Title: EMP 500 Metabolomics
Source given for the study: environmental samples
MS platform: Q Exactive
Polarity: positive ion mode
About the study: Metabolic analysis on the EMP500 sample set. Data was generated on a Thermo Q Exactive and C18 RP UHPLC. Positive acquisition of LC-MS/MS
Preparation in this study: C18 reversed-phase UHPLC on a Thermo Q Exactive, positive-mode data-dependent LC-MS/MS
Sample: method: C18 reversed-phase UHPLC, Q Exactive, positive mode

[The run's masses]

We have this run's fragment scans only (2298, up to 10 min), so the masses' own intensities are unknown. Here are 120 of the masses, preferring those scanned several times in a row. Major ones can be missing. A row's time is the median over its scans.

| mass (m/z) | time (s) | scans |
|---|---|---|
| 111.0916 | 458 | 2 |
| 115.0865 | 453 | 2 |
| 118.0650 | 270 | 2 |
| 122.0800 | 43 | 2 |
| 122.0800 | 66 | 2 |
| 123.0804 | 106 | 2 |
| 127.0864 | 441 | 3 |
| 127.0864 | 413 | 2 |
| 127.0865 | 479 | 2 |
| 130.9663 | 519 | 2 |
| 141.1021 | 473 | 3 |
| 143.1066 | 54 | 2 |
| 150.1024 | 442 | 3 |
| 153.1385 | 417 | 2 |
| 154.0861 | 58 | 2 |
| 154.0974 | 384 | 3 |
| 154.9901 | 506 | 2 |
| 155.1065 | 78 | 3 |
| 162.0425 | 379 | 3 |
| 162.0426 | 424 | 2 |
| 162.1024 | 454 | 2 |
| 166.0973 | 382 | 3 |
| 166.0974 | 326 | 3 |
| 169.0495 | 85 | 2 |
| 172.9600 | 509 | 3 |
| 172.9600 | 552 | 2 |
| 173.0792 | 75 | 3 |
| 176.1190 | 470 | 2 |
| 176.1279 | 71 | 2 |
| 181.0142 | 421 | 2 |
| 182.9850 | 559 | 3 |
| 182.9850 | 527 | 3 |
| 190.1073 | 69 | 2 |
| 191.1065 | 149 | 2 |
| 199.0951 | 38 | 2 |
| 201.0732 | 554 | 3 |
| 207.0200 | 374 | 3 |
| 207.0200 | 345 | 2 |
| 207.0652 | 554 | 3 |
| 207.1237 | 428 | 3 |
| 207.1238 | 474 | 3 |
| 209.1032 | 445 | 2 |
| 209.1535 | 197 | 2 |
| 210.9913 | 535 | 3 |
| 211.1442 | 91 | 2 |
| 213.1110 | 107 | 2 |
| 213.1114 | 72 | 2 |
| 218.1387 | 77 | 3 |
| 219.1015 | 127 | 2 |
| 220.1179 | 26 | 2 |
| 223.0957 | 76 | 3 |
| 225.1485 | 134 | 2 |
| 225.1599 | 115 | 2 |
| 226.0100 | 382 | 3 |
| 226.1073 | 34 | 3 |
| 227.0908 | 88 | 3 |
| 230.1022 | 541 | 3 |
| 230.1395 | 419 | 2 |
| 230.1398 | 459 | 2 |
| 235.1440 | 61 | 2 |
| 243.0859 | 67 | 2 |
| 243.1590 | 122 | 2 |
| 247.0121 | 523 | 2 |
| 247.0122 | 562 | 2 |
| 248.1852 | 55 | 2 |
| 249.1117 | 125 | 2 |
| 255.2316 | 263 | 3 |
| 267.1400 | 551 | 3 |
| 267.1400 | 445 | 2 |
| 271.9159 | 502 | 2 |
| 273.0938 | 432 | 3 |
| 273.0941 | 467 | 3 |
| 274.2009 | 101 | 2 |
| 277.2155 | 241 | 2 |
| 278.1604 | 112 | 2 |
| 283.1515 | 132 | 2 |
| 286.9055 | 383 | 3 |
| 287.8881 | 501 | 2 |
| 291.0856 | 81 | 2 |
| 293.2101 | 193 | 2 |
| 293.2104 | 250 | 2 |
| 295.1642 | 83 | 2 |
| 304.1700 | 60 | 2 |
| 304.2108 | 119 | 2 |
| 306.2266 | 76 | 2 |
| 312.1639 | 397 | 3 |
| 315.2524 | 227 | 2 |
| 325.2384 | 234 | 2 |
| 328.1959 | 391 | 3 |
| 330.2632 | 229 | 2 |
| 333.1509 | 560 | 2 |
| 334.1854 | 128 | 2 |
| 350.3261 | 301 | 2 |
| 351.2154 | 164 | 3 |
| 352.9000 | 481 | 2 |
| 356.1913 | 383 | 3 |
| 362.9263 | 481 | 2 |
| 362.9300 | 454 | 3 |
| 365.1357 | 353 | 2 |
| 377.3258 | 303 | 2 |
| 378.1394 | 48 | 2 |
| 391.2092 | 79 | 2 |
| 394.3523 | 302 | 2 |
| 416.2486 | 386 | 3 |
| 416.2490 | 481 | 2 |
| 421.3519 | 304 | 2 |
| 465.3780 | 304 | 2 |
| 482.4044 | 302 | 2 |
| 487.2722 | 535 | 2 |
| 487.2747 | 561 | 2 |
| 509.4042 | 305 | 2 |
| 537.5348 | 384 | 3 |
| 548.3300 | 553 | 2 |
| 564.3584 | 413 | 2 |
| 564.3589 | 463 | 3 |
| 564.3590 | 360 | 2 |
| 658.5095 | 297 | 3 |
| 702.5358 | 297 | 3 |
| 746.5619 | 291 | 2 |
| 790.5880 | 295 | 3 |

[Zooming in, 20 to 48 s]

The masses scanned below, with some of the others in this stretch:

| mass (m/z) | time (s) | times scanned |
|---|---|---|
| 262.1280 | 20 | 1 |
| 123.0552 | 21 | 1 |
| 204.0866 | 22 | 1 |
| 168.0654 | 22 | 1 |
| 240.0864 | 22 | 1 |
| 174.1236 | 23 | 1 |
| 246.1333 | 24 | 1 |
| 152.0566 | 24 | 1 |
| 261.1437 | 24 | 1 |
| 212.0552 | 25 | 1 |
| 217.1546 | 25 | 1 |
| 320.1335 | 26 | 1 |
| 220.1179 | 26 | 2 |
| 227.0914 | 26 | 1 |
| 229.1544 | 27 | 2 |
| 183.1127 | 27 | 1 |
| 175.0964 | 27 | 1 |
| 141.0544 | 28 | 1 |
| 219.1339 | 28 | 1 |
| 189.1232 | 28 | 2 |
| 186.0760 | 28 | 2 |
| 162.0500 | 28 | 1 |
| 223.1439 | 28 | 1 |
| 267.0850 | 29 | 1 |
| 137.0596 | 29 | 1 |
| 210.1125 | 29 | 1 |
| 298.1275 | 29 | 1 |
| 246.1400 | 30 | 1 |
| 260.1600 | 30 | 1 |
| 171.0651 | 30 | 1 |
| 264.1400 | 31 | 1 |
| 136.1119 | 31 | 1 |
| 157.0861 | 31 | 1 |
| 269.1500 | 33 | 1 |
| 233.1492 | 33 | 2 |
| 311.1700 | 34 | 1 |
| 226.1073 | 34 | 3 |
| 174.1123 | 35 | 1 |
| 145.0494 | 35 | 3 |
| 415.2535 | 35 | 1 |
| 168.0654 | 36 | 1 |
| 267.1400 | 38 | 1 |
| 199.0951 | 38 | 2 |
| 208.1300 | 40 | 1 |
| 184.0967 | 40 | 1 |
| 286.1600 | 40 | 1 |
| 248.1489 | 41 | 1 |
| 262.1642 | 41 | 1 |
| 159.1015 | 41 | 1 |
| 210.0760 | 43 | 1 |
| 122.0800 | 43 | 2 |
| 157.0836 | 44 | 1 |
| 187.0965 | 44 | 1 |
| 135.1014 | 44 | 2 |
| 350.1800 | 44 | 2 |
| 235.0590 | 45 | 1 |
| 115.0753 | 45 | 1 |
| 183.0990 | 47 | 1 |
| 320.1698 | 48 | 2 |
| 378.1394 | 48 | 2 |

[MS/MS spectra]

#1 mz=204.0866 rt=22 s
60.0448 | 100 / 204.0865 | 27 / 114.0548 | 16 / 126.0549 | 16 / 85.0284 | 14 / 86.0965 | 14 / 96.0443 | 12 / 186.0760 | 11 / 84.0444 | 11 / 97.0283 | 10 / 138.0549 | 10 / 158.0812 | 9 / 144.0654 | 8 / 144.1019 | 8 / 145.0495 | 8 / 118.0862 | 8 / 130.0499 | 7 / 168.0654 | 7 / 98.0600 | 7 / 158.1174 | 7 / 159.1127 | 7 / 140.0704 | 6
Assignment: Ion formula C8H14NO5+; adduct and structure open. Confidence 0.99.
Peaks: 60.0448 C2H6NO+; 84.0444 C4H6NO+; 85.0284 C4H5O2+; 86.0965 C5H12N+; 96.0443 C5H6NO+; 97.0283 C5H5O2+; 98.0600 C5H8NO+; 114.0548 C5H8NO2+ loss of C3H6O3; 118.0862 C5H12NO2+ loss of C3H2O3; 126.0549 C6H8NO2+ loss of C2H6O3; 130.0499 C5H8NO3+ loss of C3H6O2; 138.0549 C7H8NO2+; 140.0704 C7H10NO2+ loss of CH2O2 + H2O; 144.0654 C6H10NO3+ loss of C2H4O2; 145.0495 C6H9O4+ loss of C2H5NO; 158.0812 C7H12NO3+ loss of CH2O2; 168.0654 C8H10NO3+ loss of 2 H2O; 186.0760 C8H12NO4+ loss of H2O; 204.0865 precursor

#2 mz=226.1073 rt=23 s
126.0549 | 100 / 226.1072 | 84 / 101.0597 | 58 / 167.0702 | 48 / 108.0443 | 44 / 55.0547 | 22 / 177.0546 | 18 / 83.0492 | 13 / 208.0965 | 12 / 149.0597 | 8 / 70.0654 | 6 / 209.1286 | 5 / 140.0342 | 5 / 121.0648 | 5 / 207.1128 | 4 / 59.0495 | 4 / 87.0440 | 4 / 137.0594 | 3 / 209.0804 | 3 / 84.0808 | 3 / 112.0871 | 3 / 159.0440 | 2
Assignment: Ion formula C11H16NO4+; adduct and structure open. Confidence 0.99.
Peaks: 55.0547 C4H7+; 70.0654 C4H8N+; 83.0492 C5H7O+; 101.0597 C5H9O2+; 108.0443 C6H6NO+; 121.0648 C8H9O+; 126.0549 C6H8NO2+; 140.0342 C6H6NO3+ loss of C5H10O; 149.0597 C9H9O2+ loss of C2H7NO2; 167.0702 C9H11O3+ loss of C2H5NO; 177.0546 C10H9O3+; 208.0965 C11H14NO3+ loss of H2O; 226.1072 precursor

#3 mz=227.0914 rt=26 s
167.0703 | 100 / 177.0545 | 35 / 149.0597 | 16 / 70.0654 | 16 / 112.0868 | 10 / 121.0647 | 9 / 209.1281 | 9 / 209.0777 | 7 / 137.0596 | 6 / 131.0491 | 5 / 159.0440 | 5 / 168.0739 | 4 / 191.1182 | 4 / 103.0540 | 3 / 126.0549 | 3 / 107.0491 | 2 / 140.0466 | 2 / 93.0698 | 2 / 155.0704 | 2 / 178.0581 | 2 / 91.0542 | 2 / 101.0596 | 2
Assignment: Neutral losses: C2H4O2 to 167.0703. Fragments with one fitting formula: 112.0868 C5H10N3+, 70.0654 C4H8N+. Commonly read as 70.0654 (proline immonium), though other structures fit.

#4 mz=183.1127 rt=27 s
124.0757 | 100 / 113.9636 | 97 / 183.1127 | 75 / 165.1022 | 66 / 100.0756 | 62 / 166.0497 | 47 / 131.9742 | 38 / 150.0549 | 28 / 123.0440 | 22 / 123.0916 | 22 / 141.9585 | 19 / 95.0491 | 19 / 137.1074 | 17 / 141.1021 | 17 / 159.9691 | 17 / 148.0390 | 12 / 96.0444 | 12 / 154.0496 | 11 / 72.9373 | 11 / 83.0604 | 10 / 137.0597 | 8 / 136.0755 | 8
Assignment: Likely formula C9H14N2O2 ([M+H]+, ion C9H15N2O2+). A better scan would help confirm this. Confidence 0.76.
Peaks: 83.0604 C4H7N2+; 95.0491 C6H7O+ loss of C3H8N2O; 96.0444 C5H6NO+ loss of C4H9NO; 100.0756 C5H10NO+ loss of C4H5NO; 123.0440 C7H7O2+ loss of C2H8N2; 123.0916 C7H11N2+ loss of C2H4O2; 124.0757 C7H10NO+ loss of C2H5NO; 136.0755 C8H10NO+ loss of CH5NO; 137.0597 C8H9O2+ loss of CH6N2; 137.1074 C8H13N2+ loss of CH2O2; 141.1021 C7H13N2O+ loss of C2H2O; 165.1022 C9H13N2O+ loss of H2O; 183.1127 precursor

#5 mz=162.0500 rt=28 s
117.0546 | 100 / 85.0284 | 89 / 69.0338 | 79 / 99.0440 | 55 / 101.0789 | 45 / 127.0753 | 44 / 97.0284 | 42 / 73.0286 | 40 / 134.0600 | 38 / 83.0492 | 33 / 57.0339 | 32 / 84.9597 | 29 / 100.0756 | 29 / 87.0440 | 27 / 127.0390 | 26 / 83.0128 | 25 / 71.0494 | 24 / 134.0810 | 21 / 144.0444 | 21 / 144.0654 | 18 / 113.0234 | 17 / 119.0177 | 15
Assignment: Not annotated.

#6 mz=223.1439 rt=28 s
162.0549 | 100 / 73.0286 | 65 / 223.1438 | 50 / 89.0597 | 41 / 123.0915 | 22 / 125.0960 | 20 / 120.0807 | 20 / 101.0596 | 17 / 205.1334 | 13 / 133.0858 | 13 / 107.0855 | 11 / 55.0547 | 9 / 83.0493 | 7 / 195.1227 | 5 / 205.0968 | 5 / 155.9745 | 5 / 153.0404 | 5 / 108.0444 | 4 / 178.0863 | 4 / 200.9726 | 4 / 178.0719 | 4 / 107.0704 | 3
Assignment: Best ion formula, uncertain: C12H19N2O2+. Confidence 0.83.
Peaks: 55.0547 C4H7+; 73.0286 C3H5O2+; 83.0493 C5H7O+; 101.0596 C5H9O2+; 107.0855 C8H11+; 108.0444 C6H6NO+; 120.0807 C8H10N+; 123.0915 C7H11N2+; 125.0960 C8H13O+ loss of C4H6N2O; 178.0863 C10H12NO2+ loss of C2H7N; 205.1334 C12H17N2O+ loss of H2O; 223.1438 precursor

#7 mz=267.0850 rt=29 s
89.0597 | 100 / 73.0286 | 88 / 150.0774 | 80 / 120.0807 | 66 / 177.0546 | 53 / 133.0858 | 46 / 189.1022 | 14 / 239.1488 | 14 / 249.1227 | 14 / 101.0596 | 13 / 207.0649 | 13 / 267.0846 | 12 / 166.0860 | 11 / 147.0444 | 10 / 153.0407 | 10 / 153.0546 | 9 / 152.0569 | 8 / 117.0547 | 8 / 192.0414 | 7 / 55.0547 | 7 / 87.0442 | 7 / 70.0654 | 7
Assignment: Neutral losses: C2H4O2 to 207.0649. Fragments with one fitting formula: 153.0546 C8H9O3+, 150.0774 C6H8N5+, 120.0807 C8H10N+, 117.0547 C5H9O3+, 89.0597 C4H9O2+, 87.0442 C4H7O2+, 73.0286 C3H5O2+, 70.0654 C4H8N+, 55.0547 C4H7+. Commonly read as 120.0807 (phenylalanine immonium), 89.0597 (polyethylene glycol unit), though other structures fit.

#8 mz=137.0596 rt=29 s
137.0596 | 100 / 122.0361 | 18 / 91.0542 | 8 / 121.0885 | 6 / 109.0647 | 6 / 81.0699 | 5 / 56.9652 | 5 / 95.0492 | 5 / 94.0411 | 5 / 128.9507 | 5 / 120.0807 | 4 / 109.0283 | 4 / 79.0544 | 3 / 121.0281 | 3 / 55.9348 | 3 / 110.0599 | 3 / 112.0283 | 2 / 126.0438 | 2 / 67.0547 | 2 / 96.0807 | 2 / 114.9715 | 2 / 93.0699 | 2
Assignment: Neutral losses: CO to 109.0647, C2H4 to 109.0283, C2H2O to 95.0492, CH2O2 to 91.0542. Fragments with one fitting formula: 95.0492 C6H7O+, 93.0699 C7H9+, 91.0542 C7H7+, 81.0699 C6H9+, 79.0544 C6H7+, 67.0547 C5H7+. Commonly read as 91.0542 (benzyl or tropylium), though other structures fit.

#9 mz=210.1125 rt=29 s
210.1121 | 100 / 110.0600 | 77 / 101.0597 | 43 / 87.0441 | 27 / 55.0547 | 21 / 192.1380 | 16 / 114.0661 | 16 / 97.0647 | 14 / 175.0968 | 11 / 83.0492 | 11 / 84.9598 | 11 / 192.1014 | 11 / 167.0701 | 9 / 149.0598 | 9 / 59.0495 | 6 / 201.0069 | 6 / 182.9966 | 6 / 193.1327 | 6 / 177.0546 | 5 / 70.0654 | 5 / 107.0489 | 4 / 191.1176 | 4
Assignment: Ion formula C11H16NO3+; adduct and structure open. Confidence 0.99.
Peaks: 55.0547 C4H7+; 59.0495 C3H7O+; 70.0654 C4H8N+; 83.0492 C5H7O+; 87.0441 C4H7O2+; 97.0647 C6H9O+; 101.0597 C5H9O2+; 107.0489 C7H7O+; 110.0600 C6H8NO+; 149.0598 C9H9O2+ loss of C2H7NO; 167.0701 C9H11O3+ loss of C2H5N; 192.1014 C11H14NO2+ loss of H2O; 210.1121 precursor

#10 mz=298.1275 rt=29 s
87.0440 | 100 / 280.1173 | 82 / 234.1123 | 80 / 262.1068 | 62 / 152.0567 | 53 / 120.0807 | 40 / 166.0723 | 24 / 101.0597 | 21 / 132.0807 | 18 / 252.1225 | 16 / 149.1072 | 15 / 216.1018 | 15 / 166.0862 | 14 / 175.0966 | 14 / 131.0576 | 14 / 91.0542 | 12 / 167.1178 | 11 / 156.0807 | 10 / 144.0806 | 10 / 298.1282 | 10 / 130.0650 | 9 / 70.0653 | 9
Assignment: Likely formula C14H19NO6 ([M+H]+, ion C14H20NO6+). A better scan would help confirm this. Confidence 0.87.
Candidates for C14H19NO6 [M+H]+, with the chance of each: O=C(O)C(Cc1ccccc1)NCC(=O)C(O)C(O)CO: 14%; O=C(O)C(Cc1ccccc1)NCC1(O)OCC(O)C1O: 11%; none of these: 75%
Peaks: 70.0653 C4H8N+; 87.0440 C4H7O2+; 91.0542 C7H7+; 101.0597 C5H9O2+; 120.0807 C8H10N+; 130.0650 C9H8N+; 132.0807 C9H10N+; 144.0806 C10H10N+; 156.0807 C11H10N+; 166.0862 C9H12NO2+; 175.0966 C8H15O4+; 216.1018 C13H14NO2+; 234.1123 C13H16NO3+ loss of CH2O2 + H2O; 252.1225 C13H18NO4+ loss of CH2O2; 262.1068 C14H16NO4+ loss of 2 H2O; 280.1173 C14H18NO5+ loss of H2O; 298.1282 precursor

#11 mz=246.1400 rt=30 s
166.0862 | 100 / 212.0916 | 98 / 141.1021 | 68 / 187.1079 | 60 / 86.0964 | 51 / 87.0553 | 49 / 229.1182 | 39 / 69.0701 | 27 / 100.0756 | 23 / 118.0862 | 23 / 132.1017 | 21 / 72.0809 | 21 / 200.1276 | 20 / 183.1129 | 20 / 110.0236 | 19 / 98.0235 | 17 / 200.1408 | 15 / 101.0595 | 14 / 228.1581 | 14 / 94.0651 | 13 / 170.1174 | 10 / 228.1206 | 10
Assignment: Fragments with one fitting formula: 87.0553 C3H7N2O+.

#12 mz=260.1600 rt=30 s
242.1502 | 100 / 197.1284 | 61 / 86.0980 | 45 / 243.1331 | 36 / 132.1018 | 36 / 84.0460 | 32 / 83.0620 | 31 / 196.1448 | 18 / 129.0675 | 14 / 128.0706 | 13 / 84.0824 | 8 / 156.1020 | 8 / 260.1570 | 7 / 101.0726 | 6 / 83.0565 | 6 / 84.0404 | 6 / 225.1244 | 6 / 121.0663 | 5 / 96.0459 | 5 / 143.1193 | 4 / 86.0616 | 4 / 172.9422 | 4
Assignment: Likely formula C11H21N3O4 ([M+H]+, ion C11H22N3O4+). Confidence 0.94. Likely class: Carboxylic acids and derivatives.
Candidates for C11H21N3O4 [M+H]+, with the chance of each: Gln-Ile, CCC(C)C(NC(=O)C(N)CCC(N)=O)C(=O)O: 10%; Gln-Leu, CC(C)CC(NC(=O)C(N)CCC(N)=O)C(=O)O: 6%; none of these: 84%
Peaks: 128.0706 C6H10NO2+; 132.1018 C6H14NO2+; 156.1020 C8H14NO2+; 196.1448 C10H18N3O+ loss of CH2O2 + H2O; 197.1284 C10H17N2O2+ loss of CH5NO2; 225.1244 C11H17N2O3+ loss of H2O + NH3; 242.1502 C11H20N3O3+ loss of H2O; 243.1331 C11H19N2O4+ loss of NH3

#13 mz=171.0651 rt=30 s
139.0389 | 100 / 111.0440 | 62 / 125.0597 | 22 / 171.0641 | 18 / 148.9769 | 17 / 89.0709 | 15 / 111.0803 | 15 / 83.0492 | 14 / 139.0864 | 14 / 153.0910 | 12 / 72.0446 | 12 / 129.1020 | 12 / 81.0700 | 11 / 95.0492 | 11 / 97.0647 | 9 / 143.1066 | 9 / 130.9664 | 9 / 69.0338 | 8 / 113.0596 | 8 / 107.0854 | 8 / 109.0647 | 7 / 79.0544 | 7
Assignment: Neutral losses: CH4O to 139.0389, CH2O2 to 125.0597, C2H4O2 to 111.0440. Fragments with one fitting formula: 125.0597 C7H9O2+, 97.0647 C6H9O+, 95.0492 C6H7O+, 89.0709 C3H9N2O+, 83.0492 C5H7O+, 81.0700 C6H9+, 79.0544 C6H7+, 69.0338 C4H5O+.

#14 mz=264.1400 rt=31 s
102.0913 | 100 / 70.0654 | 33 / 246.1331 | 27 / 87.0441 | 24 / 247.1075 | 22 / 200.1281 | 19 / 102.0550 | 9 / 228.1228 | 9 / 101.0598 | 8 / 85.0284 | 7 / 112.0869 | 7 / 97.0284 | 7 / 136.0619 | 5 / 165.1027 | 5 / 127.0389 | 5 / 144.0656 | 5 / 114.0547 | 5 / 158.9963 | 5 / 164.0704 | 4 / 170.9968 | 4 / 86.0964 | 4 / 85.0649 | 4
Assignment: Fragments with one fitting formula: 102.0913 C5H12NO+, 70.0654 C4H8N+. Commonly read as 70.0654 (proline immonium), though other structures fit.

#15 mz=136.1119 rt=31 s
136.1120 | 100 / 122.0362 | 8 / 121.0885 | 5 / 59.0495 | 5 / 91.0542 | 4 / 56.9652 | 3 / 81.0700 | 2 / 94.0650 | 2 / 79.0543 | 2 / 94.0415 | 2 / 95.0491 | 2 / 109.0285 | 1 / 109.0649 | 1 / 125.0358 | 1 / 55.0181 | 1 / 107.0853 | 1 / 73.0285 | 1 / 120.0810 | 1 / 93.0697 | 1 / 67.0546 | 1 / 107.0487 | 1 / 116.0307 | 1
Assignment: Ion formula C9H14N+; adduct and structure open.

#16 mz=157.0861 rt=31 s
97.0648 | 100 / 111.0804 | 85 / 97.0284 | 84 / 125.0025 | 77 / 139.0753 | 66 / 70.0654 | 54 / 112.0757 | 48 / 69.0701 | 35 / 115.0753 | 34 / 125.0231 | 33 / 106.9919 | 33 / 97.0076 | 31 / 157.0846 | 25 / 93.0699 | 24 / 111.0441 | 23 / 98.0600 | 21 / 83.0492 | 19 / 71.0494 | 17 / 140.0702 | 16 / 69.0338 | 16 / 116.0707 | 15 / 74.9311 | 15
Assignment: Neutral losses: H2O to 139.0753, C2H2O to 115.0753, CH2O2 to 111.0804, C2H4O2 to 97.0648. Fragments with one fitting formula: 116.0707 C5H10NO2+, 115.0753 C6H11O2+, 112.0757 C6H10NO+, 111.0804 C7H11O+, 111.0441 C6H7O2+, 97.0648 C6H9O+, 97.0284 C5H5O2+, 93.0699 C7H9+, 83.0492 C5H7O+, 71.0494 C4H7O+, 69.0701 C5H9+, 69.0338 C4H5O+.

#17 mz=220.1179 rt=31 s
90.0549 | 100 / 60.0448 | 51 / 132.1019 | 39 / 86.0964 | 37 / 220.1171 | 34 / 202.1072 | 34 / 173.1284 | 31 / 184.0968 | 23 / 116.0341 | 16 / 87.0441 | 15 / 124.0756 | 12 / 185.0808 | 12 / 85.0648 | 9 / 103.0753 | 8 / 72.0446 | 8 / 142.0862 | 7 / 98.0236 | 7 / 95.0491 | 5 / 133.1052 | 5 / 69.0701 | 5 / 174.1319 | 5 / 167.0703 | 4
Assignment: Ion formula C9H18NO5+; adduct and structure open. Confidence 1.00.
Peaks: 60.0448 C2H6NO+; 69.0701 C5H9+; 72.0446 C3H6NO+; 85.0648 C5H9O+; 86.0964 C5H12N+; 87.0441 C4H7O2+; 90.0549 C3H8NO2+; 95.0491 C6H7O+; 98.0236 C4H4NO2+; 103.0753 C5H11O2+; 116.0341 C4H6NO3+; 124.0756 C7H10NO+; 132.1019 C6H14NO2+ loss of C3H4O3; 142.0862 C7H12NO2+ loss of C2H6O3; 167.0703 C9H11O3+ loss of 2 H2O + NH3; 184.0968 C9H14NO3+ loss of 2 H2O; 185.0808 C9H13O4+ loss of H2O + NH3; 202.1072 C9H16NO4+ loss of H2O; 220.1171 precursor

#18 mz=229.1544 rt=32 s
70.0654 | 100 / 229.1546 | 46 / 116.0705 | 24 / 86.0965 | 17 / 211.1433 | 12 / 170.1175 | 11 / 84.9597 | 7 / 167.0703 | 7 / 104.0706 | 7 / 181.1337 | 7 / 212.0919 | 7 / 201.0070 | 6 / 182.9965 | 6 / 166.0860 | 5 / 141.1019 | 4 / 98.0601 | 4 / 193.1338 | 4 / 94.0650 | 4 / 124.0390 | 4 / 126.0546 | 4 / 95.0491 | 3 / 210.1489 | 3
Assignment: Likely formula C11H20N2O3 ([M+H]+, ion C11H21N2O3+). Confidence 0.94. Likely class: Carboxylic acids and derivatives.
Candidates for C11H20N2O3 [M+H]+, with the chance of each: Pro-ile, CCC(C)C(NC(=O)C1CCCN1)C(=O)O: 7%; Leucylproline, CC(C)CC(N)C(=O)N1CCCC1C(=O)O: 3%; none of these: 90%
Peaks: 70.0654 C4H8N+; 86.0965 C5H12N+; 98.0601 C5H8NO+; 104.0706 C4H10NO2+; 116.0705 C5H10NO2+; 141.1019 C7H13N2O+ loss of C4H8O2; 166.0860 C9H12NO2+; 170.1175 C9H16NO2+ loss of C2H5NO; 181.1337 C10H17N2O+ loss of CH4O2; 193.1338 C11H17N2O+ loss of 2 H2O; 211.1433 C11H19N2O2+ loss of H2O; 229.1546 precursor

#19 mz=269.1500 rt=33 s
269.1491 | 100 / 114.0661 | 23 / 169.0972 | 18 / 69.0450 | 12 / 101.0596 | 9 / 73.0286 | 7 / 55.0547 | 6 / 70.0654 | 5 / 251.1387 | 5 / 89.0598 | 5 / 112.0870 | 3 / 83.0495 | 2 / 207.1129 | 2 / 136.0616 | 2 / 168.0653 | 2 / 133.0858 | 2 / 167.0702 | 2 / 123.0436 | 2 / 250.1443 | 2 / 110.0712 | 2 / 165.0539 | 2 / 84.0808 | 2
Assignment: Best ion formula, uncertain: C13H21N2O4+. A better scan would help confirm this. Confidence 0.71.
Peaks: 55.0547 C4H7+; 69.0450 C3H5N2+; 70.0654 C4H8N+; 73.0286 C3H5O2+; 83.0495 C5H7O+; 84.0808 C5H10N+; 89.0598 C4H9O2+; 101.0596 C5H9O2+; 123.0436 C7H7O2+; 133.0858 C6H13O3+; 165.0539 C9H9O3+; 167.0702 C9H11O3+; 168.0653 C8H10NO3+; 169.0972 C8H13N2O2+; 207.1129 C11H15N2O2+ loss of C2H6O2; 251.1387 C13H19N2O3+ loss of H2O; 269.1491 precursor

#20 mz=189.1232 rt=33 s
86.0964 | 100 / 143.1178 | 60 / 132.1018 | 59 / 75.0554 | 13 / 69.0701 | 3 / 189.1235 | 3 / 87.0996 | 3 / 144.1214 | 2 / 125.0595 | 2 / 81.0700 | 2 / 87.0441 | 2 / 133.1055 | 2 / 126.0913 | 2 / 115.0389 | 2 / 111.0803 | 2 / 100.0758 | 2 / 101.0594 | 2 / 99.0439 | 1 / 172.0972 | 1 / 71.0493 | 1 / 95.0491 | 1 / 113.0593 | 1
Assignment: Likely formula C8H16N2O3 ([M+H]+, ion C8H17N2O3+). Confidence 0.96. Likely class: Carboxylic acids and derivatives.
Candidates for C8H16N2O3 [M+H]+, with the chance of each: Gly-Ile, CCC(C)C(NC(=O)CN)C(=O)O: 15%; Gly-Leu, CC(C)CC(NC(=O)CN)C(=O)O: 12%; none of these: 73%
Peaks: 75.0554 C2H7N2O+; 86.0964 C5H12N+; 132.1018 C6H14NO2+ loss of C2H3NO; 143.1178 C7H15N2O+ loss of CH2O2; 189.1235 precursor

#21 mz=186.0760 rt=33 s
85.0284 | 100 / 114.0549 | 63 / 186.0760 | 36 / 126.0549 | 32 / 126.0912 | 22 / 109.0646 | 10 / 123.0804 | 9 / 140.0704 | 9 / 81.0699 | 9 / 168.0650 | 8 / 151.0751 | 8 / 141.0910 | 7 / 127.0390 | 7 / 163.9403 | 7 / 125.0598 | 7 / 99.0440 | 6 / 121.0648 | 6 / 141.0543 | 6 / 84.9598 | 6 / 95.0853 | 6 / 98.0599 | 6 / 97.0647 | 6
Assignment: Best ion formula, uncertain: C8H12NO4+. Confidence 0.81.
Peaks: 81.0699 C6H9+; 85.0284 C4H5O2+; 95.0853 C7H11+ loss of CHNO4; 97.0647 C6H9O+ loss of C2H3NO3; 98.0599 C5H8NO+ loss of C3H4O3; 99.0440 C5H7O2+ loss of C3H5NO2; 109.0646 C7H9O+ loss of CH3NO3; 114.0549 C5H8NO2+ loss of C3H4O2; 125.0598 C7H9O2+ loss of CH3NO2; 126.0549 C6H8NO2+ loss of C2H4O2; 127.0390 C6H7O3+ loss of C2H5NO; 140.0704 C7H10NO2+ loss of CH2O2; 141.0543 C7H9O3+ loss of CH3NO; 168.0650 C8H10NO3+ loss of H2O; 186.0760 precursor

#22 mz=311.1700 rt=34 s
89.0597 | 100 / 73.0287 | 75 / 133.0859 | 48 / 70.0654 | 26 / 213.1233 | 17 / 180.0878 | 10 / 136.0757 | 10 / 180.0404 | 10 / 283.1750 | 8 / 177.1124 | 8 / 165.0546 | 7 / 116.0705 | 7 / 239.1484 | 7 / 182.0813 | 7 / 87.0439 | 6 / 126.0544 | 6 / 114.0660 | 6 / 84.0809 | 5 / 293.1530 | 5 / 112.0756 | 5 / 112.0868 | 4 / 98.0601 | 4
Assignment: Fragments with one fitting formula: 136.0757 C8H10NO+, 133.0859 C6H13O3+, 116.0705 C5H10NO2+, 114.0660 C4H8N3O+, 89.0597 C4H9O2+, 87.0439 C4H7O2+, 84.0809 C5H10N+, 73.0287 C3H5O2+, 70.0654 C4H8N+. Commonly read as 133.0859 (polyethylene glycol unit), 89.0597 (polyethylene glycol unit), 70.0654 (proline immonium), though other structures fit.

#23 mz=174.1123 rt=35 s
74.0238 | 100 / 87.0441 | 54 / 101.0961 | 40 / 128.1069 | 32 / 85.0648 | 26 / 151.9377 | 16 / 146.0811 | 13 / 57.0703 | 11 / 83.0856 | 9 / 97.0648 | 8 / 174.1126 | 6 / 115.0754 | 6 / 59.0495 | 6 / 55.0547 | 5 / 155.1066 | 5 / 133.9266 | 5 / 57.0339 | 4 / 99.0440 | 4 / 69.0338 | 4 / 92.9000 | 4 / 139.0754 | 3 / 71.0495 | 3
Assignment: Likely formula C8H15NO3 ([M+H]+, ion C8H16NO3+). Confidence 0.99. Likely class: Carboxylic acids and derivatives.
Candidates for C8H15NO3 [M+H]+, with the chance of each: 2-amino-4-oxooctanoic acid, CCCCC(=O)CC(N)C(=O)O: 12%; CC(C)CC(=O)CC(N)C(=O)O (in silico): 4%; none of these: 84%
Peaks: 55.0547 C4H7+; 57.0339 C3H5O+; 57.0703 C4H9+; 59.0495 C3H7O+; 69.0338 C4H5O+; 74.0238 C2H4NO2+; 83.0856 C6H11+ loss of C2H5NO3; 85.0648 C5H9O+ loss of C3H7NO2; 87.0441 C4H7O2+ loss of C4H9NO; 97.0648 C6H9O+ loss of C2H7NO2; 99.0440 C5H7O2+ loss of C3H9NO; 101.0961 C6H13O+ loss of C2H3NO2; 115.0754 C6H11O2+ loss of C2H5NO; 128.1069 C7H14NO+ loss of CH2O2; 146.0811 C6H12NO3+ loss of C2H4; 174.1126 precursor

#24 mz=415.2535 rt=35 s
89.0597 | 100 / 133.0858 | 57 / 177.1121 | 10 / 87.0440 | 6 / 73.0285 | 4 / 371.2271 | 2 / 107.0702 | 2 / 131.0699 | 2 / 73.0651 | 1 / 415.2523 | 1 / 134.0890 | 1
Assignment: Formula C18H38O10, ion [M+H]+. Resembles Nonaethylene glycol (OCCOCCOCCOCCOCCOCCOCCOCCOCCO) but not peak for peak; possibly an isomer. Compound class: Organic oxygen compounds / Organooxygen compounds.
Peaks: 87.0440 C4H7O2+; 89.0597 C4H9O2+; 107.0702 C4H11O3+; 131.0699 C6H11O3+; 133.0858 C6H13O3+; 177.1121 C8H17O4+; 371.2271 C16H35O9+ loss of C2H4O; 415.2523 precursor

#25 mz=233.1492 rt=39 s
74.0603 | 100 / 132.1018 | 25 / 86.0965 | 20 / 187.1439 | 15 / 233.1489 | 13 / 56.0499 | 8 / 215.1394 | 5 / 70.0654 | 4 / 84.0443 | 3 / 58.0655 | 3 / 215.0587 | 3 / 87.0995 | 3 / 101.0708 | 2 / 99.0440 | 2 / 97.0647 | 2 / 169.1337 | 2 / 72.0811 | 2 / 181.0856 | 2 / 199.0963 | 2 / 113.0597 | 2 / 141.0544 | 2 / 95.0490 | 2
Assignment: Likely formula C10H20N2O4 ([M+H]+, ion C10H21N2O4+). Confidence 0.98. Likely class: Carboxylic acids and derivatives.
Peaks: 56.0499 C3H6N+; 74.0603 C3H8NO+; 86.0965 C5H12N+; 132.1018 C6H14NO2+; 187.1439 C9H19N2O2+ loss of CH2O2; 215.1394 C10H19N2O3+ loss of H2O; 233.1489 precursor

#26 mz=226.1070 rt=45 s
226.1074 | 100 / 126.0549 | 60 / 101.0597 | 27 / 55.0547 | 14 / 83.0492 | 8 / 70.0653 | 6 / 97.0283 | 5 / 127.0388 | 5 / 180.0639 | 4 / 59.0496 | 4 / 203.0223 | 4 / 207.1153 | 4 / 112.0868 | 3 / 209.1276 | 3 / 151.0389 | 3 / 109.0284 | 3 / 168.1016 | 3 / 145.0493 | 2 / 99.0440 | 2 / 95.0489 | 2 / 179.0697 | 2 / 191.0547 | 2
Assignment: Likely formula C11H15NO4 ([M+H]+, ion C11H16NO4+). Confidence 0.86.
Candidates for C11H15NO4 [M+H]+, with the chance of each: 5-(3-hydroxy-2-methyl-4-oxo-1-pyridinyl)pentanoic acid, Cc1c(O)c(=O)ccn1CCCCC(=O)O: 25%; Cc1cc(O)cc(=O)n1CCCCC(=O)O (in silico): 4%; none of these: 71%
Peaks: 55.0547 C4H7+; 59.0496 C3H7O+; 70.0653 C4H8N+; 83.0492 C5H7O+; 97.0283 C5H5O2+; 101.0597 C5H9O2+; 109.0284 C6H5O2+; 126.0549 C6H8NO2+; 127.0388 C6H7O3+ loss of C5H9NO; 145.0493 C6H9O4+ loss of C5H7N; 151.0389 C8H7O3+ loss of C3H9NO; 168.1016 C9H14NO2+ loss of C2H2O2; 226.1074 precursor

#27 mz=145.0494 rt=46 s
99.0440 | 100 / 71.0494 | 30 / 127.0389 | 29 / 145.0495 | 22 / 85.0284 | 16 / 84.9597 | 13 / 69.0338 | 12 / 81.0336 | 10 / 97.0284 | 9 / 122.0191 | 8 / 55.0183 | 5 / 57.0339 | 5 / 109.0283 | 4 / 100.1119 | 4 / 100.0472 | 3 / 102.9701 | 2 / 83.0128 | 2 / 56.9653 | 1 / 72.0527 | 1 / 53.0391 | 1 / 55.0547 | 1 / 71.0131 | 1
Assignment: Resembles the [M+H-H2O]+ spectrum of Monomethyl glutaric acid (COC(=O)CCCC(=O)O, m/z 129.0546); the precursor differs by +O. That gives C6H9O4+. Most simply an extra oxygen (hydroxylated or oxidized form), position undetermined. The link is tentative.
Peaks: 53.0391 C4H5+ loss of C2H4O4; 55.0183 C3H3O+ loss of C3H6O3; 55.0547 C4H7+ loss of C2H2O4; 57.0339 C3H5O+ loss of C3H4O3; 69.0338 C4H5O+ loss of C2H4O3; 71.0131 C3H3O2+ loss of C3H6O2; 71.0494 C4H7O+ loss of C2H2O3; 81.0336 C5H5O+ loss of CH2O2 + H2O; 85.0284 C4H5O2+ loss of C2H4O2; 97.0284 C5H5O2+ loss of CH4O2; 99.0440 C5H7O2+ loss of CH2O2; 127.0389 C6H7O3+ loss of H2O; 145.0495 precursor

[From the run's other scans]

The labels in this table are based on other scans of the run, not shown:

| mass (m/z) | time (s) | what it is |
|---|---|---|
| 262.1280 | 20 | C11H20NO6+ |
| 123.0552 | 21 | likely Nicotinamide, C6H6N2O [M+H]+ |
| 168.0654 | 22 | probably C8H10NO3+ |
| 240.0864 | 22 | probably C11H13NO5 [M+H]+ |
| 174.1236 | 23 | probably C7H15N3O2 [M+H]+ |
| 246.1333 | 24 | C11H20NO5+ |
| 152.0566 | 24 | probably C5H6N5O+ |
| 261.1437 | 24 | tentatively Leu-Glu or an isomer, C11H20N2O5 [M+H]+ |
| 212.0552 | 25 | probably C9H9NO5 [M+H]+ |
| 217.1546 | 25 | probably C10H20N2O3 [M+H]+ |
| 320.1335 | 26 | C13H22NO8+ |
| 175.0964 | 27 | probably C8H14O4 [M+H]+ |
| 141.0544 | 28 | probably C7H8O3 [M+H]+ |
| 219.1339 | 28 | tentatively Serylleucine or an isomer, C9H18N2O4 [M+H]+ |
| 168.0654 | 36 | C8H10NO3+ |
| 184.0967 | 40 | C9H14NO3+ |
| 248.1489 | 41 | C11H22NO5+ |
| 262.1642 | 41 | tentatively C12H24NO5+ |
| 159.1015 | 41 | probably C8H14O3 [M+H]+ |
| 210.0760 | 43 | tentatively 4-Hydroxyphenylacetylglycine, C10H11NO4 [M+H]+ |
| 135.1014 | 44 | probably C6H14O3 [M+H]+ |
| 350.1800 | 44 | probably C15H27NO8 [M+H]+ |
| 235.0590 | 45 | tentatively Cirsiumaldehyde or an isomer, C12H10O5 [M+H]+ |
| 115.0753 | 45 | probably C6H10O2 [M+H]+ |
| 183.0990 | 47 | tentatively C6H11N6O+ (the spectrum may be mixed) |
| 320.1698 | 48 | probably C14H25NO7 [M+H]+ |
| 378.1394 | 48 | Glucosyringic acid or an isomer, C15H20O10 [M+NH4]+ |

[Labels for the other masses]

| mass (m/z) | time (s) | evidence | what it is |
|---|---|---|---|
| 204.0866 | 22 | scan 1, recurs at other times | C8H14NO5+ (perhaps background, or a peak's tail) |
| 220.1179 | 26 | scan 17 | C9H18NO5+ |
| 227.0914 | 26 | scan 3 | unknown |
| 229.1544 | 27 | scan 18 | probably C11H20N2O3 [M+H]+ |
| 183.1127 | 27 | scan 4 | probably C9H14N2O2 [M+H]+ |
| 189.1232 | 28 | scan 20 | probably C8H16N2O3 [M+H]+ |
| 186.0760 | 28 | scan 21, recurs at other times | tentatively C8H12NO4+ (perhaps background, or a peak's tail) |
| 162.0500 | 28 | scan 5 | unknown |
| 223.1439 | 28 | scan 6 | tentatively C12H19N2O2+ |
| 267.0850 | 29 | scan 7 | unknown |
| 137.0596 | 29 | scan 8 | unknown |
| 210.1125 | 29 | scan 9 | C11H16NO3+ |
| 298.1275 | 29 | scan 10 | probably C14H19NO6 [M+H]+ |
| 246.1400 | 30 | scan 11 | unknown |
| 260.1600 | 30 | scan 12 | probably C11H21N3O4 [M+H]+ |
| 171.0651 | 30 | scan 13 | unknown |
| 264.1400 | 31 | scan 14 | unknown |
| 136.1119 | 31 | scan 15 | probably C9H14N+ |
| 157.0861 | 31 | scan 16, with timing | probably [M+H-H2O]+ of the molecule that gives 175.0964 (C8H14O4) |
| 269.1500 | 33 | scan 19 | tentatively C13H21N2O4+ |
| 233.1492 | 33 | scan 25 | probably C10H20N2O4 [M+H]+ |
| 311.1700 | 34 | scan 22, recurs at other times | unknown (perhaps background, or a peak's tail) |
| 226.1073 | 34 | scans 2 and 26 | probably C11H15NO4 [M+H]+ |
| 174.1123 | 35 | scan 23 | probably C8H15NO3 [M+H]+ |
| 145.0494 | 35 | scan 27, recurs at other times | C6H9O4+ (perhaps background, or a peak's tail) |
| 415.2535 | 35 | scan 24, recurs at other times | tentatively Nonaethylene glycol or an isomer, C18H38O10 [M+H]+, usually a lab contaminant (perhaps background, or a peak's tail) |
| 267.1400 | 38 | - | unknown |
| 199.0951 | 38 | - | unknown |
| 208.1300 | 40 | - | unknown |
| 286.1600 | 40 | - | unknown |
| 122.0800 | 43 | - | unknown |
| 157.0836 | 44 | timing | probably [M+Na]+ of the molecule that gives 135.1014 (C6H14O3) |
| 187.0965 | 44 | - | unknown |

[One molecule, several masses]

- At 27 s, 2 masses probably come from one molecule, C8H14O4: 175.0964 [M+H]+ and 157.0861 [M+H-H2O]+.
- At 44 s, 2 masses probably come from one molecule, C6H14O3: 135.1014 [M+H]+ and 157.0836 [M+Na]+.